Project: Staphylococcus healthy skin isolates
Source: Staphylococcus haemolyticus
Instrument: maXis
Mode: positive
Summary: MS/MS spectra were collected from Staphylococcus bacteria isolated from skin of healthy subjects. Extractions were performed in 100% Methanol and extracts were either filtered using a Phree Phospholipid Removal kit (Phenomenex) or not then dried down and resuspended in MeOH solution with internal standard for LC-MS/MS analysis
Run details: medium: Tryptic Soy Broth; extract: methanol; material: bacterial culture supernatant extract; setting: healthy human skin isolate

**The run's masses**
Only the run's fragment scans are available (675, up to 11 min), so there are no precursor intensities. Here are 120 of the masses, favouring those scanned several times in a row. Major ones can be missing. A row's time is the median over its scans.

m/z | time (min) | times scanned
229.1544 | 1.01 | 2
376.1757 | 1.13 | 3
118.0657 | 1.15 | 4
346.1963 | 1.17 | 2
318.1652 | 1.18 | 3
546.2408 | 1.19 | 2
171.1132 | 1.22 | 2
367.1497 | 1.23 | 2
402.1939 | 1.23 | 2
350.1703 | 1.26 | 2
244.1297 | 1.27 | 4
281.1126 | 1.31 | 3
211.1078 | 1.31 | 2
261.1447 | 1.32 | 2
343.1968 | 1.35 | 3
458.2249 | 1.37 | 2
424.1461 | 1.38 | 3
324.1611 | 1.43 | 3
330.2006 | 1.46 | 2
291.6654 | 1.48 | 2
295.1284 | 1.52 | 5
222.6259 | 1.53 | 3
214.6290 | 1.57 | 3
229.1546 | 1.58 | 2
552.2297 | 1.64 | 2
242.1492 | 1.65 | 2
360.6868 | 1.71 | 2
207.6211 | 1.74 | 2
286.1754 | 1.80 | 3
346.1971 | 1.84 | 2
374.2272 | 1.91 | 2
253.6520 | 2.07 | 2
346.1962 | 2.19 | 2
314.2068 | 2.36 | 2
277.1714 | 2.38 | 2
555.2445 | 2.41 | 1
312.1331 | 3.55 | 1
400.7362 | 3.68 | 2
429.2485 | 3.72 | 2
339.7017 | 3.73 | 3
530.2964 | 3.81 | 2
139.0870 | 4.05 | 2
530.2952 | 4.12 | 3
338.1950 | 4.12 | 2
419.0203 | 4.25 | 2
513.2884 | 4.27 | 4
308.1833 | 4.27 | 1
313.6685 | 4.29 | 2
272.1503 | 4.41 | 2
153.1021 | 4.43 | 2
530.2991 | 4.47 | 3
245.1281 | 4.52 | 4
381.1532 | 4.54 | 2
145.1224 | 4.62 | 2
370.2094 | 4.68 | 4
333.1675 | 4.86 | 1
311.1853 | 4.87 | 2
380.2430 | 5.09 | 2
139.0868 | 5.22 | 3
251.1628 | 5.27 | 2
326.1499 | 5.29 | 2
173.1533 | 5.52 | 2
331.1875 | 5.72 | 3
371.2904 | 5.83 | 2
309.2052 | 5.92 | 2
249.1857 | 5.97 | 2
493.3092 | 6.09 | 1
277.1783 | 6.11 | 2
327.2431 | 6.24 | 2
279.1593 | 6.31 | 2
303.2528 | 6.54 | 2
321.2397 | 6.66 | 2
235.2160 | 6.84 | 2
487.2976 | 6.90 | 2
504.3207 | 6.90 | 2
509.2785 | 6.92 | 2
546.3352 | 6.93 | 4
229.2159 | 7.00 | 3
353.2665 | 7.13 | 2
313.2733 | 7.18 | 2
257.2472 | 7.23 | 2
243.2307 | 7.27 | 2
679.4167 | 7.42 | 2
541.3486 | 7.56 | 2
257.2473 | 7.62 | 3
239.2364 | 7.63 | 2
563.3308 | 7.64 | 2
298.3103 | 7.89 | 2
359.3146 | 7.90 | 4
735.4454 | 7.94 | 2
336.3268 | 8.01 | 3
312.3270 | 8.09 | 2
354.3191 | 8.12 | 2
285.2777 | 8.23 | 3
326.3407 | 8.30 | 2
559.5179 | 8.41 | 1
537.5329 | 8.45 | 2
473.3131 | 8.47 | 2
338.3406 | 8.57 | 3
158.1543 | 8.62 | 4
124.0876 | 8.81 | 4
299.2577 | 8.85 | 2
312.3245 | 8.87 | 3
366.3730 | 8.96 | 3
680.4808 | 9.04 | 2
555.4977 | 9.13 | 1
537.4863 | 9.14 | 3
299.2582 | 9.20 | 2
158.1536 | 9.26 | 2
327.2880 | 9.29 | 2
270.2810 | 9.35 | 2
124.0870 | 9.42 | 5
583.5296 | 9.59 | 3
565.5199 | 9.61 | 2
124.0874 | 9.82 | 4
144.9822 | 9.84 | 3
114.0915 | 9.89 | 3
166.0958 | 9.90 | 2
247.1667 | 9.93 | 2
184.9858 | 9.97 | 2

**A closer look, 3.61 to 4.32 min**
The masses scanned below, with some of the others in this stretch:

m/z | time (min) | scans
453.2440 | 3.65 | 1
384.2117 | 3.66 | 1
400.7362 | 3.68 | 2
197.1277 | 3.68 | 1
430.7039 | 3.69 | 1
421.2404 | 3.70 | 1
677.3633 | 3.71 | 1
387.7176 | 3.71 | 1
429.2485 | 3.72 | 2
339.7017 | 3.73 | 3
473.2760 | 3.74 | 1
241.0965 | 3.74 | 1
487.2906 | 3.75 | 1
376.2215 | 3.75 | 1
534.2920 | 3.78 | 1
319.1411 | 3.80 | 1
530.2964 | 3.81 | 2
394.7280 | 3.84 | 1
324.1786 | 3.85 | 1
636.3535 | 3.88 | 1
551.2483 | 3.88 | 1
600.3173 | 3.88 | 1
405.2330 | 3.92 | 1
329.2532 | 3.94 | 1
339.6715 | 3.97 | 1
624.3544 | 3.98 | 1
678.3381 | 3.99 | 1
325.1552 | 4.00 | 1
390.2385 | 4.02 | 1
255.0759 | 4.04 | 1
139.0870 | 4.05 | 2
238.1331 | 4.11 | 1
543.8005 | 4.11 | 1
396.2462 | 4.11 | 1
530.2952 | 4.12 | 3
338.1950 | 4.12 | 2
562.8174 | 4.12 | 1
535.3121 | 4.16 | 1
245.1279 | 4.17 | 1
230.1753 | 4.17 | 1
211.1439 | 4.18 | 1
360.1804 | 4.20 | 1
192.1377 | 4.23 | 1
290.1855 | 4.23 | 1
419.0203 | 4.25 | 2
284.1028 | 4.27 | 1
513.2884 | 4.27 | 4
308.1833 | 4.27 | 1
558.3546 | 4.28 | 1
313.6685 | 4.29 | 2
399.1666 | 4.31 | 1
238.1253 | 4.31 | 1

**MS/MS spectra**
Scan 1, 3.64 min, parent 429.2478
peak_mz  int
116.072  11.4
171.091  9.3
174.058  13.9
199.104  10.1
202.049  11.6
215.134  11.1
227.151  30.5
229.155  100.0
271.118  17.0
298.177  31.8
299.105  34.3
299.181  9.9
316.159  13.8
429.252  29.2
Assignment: By mass alone: 116.072 C5H10NO2+.

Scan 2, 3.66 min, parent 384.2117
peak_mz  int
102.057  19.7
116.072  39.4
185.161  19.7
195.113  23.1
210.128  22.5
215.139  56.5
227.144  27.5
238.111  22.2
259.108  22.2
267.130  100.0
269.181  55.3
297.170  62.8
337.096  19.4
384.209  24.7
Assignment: Likely formula C18H29N3O6 ([M+H]+, ion C18H30N3O6+). This scan alone may not settle the call.
Peak assignments:
  384.209: precursor
  297.170: C16H25O5+ (C2H5N3O lost)
  227.144: C16H19O+
  215.139: C10H19N2O3+
  210.128: C15H16N+
  195.113: C10H15N2O2+
  116.072: C5H10NO2+

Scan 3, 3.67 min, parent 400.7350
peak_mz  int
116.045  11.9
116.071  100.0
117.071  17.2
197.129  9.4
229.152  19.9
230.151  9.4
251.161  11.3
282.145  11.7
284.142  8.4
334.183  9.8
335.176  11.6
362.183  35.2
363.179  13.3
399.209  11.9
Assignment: By mass alone: 116.071 C5H10NO2+.

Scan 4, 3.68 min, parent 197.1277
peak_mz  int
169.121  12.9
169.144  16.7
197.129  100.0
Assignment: Ion formula probably C10H17N2O2+. This scan alone may not settle the call.

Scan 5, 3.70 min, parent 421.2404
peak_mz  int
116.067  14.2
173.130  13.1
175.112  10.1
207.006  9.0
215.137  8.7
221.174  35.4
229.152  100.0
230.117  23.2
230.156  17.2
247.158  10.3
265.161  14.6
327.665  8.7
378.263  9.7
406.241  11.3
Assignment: Ion formula probably C21H33N4O5+. This scan alone may not settle the call.
Peak assignments:
  265.161: C19H21O+
  247.158: C13H19N4O+
  230.117: C14H16NO2+
  229.152: C11H21N2O3+
  215.137: C10H19N2O3+
  175.112: C12H15O+
  173.130: C13H17+

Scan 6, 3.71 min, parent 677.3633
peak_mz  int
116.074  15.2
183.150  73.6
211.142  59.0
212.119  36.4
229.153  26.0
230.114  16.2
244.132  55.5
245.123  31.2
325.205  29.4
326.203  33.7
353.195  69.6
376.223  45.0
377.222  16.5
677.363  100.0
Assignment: Likely formula C36H48N6O7 ([M+H]+, ion C36H49N6O7+). This scan alone may not settle the call.
Peak assignments:
  677.363: precursor
  326.203: C11H28N5O6+
  244.132: C15H18NO2+
  230.114: C9H16N3O4+
  229.153: C11H21N2O3+
  183.150: C10H19N2O+

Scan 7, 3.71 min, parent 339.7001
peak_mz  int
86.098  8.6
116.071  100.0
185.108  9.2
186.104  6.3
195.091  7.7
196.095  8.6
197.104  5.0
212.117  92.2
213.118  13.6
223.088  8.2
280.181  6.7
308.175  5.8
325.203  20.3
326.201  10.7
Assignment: By mass alone: 116.071 C5H10NO2+, 86.098 C5H12N+.

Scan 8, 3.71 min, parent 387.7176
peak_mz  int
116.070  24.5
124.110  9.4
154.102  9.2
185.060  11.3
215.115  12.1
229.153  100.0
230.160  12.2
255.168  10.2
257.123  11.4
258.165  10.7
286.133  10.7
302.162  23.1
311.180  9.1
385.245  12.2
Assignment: By mass alone: 116.070 C5H10NO2+.

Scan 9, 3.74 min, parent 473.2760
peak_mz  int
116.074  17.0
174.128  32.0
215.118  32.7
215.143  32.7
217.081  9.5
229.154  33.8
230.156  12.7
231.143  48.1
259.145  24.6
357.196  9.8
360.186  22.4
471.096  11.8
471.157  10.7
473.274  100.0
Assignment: Ion formula probably C25H37N4O5+. This scan alone may not settle the call.
Peak assignments:
  473.274: precursor
  357.196: C24H25N2O+
  231.143: C9H19N4O3+
  229.154: C11H21N2O3+
  217.081: C8H13N2O5+
  215.143: C15H19O+
  215.118: C13H15N2O+
  174.128: C12H16N+

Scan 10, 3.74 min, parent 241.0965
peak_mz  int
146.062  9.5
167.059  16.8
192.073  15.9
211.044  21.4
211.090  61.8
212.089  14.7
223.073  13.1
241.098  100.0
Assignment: Ion formula probably C14H13N2O2+.

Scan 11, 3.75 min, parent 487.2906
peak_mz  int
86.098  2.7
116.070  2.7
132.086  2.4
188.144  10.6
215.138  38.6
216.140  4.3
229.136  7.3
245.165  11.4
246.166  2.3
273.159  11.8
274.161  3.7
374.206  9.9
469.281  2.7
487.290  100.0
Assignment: Likely formula C26H38N4O5 ([M+H]+, ion C26H39N4O5+).
Peak assignments:
  487.290: precursor
  469.281: C26H37N4O4+ (H2O lost)
  374.206: C20H28N3O4+
  273.159: C16H21N2O2+
  245.165: C15H21N2O+
  229.136: C14H17N2O+
  215.138: C10H19N2O3+
  188.144: C13H18N+
  116.070: C5H10NO2+
  86.098: C5H12N+

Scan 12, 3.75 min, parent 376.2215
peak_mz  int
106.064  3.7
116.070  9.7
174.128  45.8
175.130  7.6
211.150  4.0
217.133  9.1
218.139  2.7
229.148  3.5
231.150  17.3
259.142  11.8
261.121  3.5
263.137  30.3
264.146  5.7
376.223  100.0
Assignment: Ion formula probably C20H30N3O4+. This scan alone may not settle the call.
Peak assignments:
  376.223: precursor
  263.137: C14H19N2O3+
  261.121: C14H17N2O3+
  259.142: C15H19N2O2+
  231.150: C14H19N2O+
  217.133: C13H17N2O+
  211.150: C16H19+
  174.128: C12H16N+
  116.070: C5H10NO2+
  106.064: C7H8N+

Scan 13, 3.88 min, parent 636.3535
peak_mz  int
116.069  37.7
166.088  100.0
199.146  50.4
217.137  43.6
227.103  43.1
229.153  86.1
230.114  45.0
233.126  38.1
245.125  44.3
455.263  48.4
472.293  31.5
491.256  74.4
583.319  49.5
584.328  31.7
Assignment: By mass alone: 116.069 C5H10NO2+.

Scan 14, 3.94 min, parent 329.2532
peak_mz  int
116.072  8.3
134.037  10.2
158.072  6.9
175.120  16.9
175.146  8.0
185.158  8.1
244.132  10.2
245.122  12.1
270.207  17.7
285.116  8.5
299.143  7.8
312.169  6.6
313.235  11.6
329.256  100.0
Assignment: Ion formula C16H33N4O3+; adduct and structure open. This scan alone may not settle the call.

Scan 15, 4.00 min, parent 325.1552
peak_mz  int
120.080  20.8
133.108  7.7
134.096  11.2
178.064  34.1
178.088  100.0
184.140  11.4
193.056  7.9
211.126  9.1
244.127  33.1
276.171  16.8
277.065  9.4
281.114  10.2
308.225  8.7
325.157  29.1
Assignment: Ion formula probably C19H21N2O3+. This scan alone may not settle the call.
Peak assignments:
  325.157: precursor
  281.114: C18H17O3+ (CH4N2 lost)
  178.088: C10H12NO2+
  178.064: C13H8N+
  134.096: C9H12N+
  120.080: C8H10N+

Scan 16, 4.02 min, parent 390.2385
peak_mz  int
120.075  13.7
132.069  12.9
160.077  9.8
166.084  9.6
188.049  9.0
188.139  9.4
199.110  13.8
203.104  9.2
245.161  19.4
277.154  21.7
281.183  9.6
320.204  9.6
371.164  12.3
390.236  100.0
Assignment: Ion formula probably C21H32N3O4+. This scan alone may not settle the call.
Peak assignments:
  390.236: precursor
  281.183: C15H25N2O3+
  277.154: C15H21N2O3+
  199.110: C14H15O+
  188.139: C8H18N3O2+
  166.084: C4H12N3O4+
  120.075: C3H10N3O2+

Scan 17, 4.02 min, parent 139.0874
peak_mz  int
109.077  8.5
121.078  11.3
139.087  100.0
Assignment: Ion formula C7H11N2O+; adduct and structure open. This scan alone may not settle the call.

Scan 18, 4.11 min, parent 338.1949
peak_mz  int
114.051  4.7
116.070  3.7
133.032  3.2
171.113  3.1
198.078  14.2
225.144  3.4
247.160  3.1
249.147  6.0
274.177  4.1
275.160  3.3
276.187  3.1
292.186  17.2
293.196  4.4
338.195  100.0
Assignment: Ion formula probably C18H28NO5+. This scan alone may not settle the call.

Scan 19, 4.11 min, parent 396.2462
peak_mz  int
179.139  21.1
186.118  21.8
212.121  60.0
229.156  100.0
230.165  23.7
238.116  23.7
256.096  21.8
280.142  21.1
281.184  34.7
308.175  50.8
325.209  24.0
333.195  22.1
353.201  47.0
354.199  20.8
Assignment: Mass differences fit C3H6 to 354.199.

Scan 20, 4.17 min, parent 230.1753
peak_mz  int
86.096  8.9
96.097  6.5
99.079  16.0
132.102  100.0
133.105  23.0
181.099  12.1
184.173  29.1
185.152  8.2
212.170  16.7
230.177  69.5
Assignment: Likely formula C12H23NO3 ([M+H]+, ion C12H24NO3+). Class: Carboxylic acids and derivatives. This scan alone may not settle the call.
Peak assignments:
  230.177: precursor
  185.152: C11H21O2+ (CH3NO lost)
  132.102: C6H14NO2+ (C6H10O lost)
  99.079: C6H11O+
  86.096: C5H12N+

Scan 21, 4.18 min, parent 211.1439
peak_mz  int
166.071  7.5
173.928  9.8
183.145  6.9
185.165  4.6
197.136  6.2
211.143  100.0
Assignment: Ion formula probably C11H19N2O2+.

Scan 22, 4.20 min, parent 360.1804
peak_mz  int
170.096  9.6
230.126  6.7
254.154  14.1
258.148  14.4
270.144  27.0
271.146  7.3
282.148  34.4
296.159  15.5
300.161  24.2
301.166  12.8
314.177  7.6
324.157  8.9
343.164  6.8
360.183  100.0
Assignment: Ion formula probably C20H26NO5+.
Peak assignments:
  360.183: precursor
  324.157: C20H22NO3+ (2 H2O lost)
  314.177: C19H24NO3+ (CH2O2 lost)
  300.161: C18H22NO3+ (C2H4O2 lost)
  282.148: C18H20NO2+ (C2H6O3 lost)
  258.148: C16H20NO2+
  254.154: C17H20NO+
  170.096: C12H12N+

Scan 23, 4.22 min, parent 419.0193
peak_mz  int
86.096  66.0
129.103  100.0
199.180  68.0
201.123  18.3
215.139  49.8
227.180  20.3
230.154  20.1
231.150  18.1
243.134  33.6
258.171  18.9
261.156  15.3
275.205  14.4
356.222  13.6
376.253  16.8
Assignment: By mass alone: 86.096 C5H12N+. Commonly read as 86.096 (leucine or isoleucine immonium), though other structures fit.

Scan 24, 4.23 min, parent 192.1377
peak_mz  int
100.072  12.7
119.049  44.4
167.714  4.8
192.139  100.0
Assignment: Ion formula C12H18NO+; adduct and structure open. Class: Benzene and substituted derivatives.
Peak assignments:
  192.139: precursor
  119.049: C8H7O+ (C4H11N lost)

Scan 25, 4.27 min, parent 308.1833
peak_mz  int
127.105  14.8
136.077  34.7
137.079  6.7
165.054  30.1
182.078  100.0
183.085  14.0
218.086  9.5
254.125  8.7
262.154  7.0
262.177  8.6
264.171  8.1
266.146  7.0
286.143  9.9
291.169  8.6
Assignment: Ion formula probably C17H26NO4+. Some main peaks are unassigned, so the spectrum may be mixed.

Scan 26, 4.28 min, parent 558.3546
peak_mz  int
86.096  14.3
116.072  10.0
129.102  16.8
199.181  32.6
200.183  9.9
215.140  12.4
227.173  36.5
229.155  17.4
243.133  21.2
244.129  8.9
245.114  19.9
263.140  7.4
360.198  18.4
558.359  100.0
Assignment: By mass alone: 116.072 C5H10NO2+, 86.096 C5H12N+. Commonly read as 86.096 (leucine or isoleucine immonium), though other structures fit.

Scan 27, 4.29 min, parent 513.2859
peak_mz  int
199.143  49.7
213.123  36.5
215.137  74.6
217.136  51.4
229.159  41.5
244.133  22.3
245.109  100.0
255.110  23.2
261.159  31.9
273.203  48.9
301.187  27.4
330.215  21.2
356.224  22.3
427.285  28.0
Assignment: Mass differences fit C3H2O3 to 427.285.

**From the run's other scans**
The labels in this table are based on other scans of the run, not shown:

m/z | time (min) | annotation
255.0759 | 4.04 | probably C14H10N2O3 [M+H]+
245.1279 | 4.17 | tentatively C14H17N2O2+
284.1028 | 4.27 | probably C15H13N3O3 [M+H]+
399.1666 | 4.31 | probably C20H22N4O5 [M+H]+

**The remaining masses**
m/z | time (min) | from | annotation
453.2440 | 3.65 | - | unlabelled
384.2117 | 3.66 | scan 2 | probably C18H29N3O6 [M+H]+
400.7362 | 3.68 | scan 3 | unlabelled
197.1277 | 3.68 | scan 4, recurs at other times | tentatively C10H17N2O2+ (perhaps background, or a peak's tail)
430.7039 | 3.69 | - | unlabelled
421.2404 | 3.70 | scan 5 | tentatively C21H33N4O5+
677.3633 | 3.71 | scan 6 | probably C36H48N6O7 [M+H]+
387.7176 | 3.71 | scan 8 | unlabelled
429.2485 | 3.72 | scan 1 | unlabelled
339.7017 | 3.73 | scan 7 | unlabelled
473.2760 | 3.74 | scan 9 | tentatively C25H37N4O5+
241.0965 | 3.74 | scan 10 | tentatively C14H13N2O2+
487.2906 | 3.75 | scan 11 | probably C26H38N4O5 [M+H]+
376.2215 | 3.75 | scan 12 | tentatively C20H30N3O4+
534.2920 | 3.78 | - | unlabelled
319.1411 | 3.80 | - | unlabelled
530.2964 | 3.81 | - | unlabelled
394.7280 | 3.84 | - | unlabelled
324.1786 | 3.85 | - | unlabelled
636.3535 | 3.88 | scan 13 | unlabelled
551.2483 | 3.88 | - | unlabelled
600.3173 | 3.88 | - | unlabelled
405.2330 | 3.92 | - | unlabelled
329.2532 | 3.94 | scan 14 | probably C16H33N4O3+
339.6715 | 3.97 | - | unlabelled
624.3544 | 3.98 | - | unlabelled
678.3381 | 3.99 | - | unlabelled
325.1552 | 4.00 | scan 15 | tentatively C19H21N2O3+
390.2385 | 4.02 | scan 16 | tentatively C21H32N3O4+
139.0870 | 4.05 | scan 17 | probably C7H11N2O+
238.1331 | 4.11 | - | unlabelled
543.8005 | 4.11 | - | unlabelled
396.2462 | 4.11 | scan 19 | unlabelled
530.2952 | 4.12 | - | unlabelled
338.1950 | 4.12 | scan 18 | tentatively C18H28NO5+
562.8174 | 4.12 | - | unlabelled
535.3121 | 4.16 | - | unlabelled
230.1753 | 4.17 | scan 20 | probably C12H23NO3 [M+H]+
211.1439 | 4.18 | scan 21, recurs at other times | tentatively C11H19N2O2+ (perhaps background, or a peak's tail)
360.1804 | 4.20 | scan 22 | tentatively C20H26NO5+
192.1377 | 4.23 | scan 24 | C12H18NO+
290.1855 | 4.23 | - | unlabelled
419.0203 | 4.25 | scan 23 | unlabelled
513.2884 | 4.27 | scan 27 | unlabelled
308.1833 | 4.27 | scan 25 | tentatively C17H26NO4+ (the spectrum may be mixed)
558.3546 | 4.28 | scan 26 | unlabelled
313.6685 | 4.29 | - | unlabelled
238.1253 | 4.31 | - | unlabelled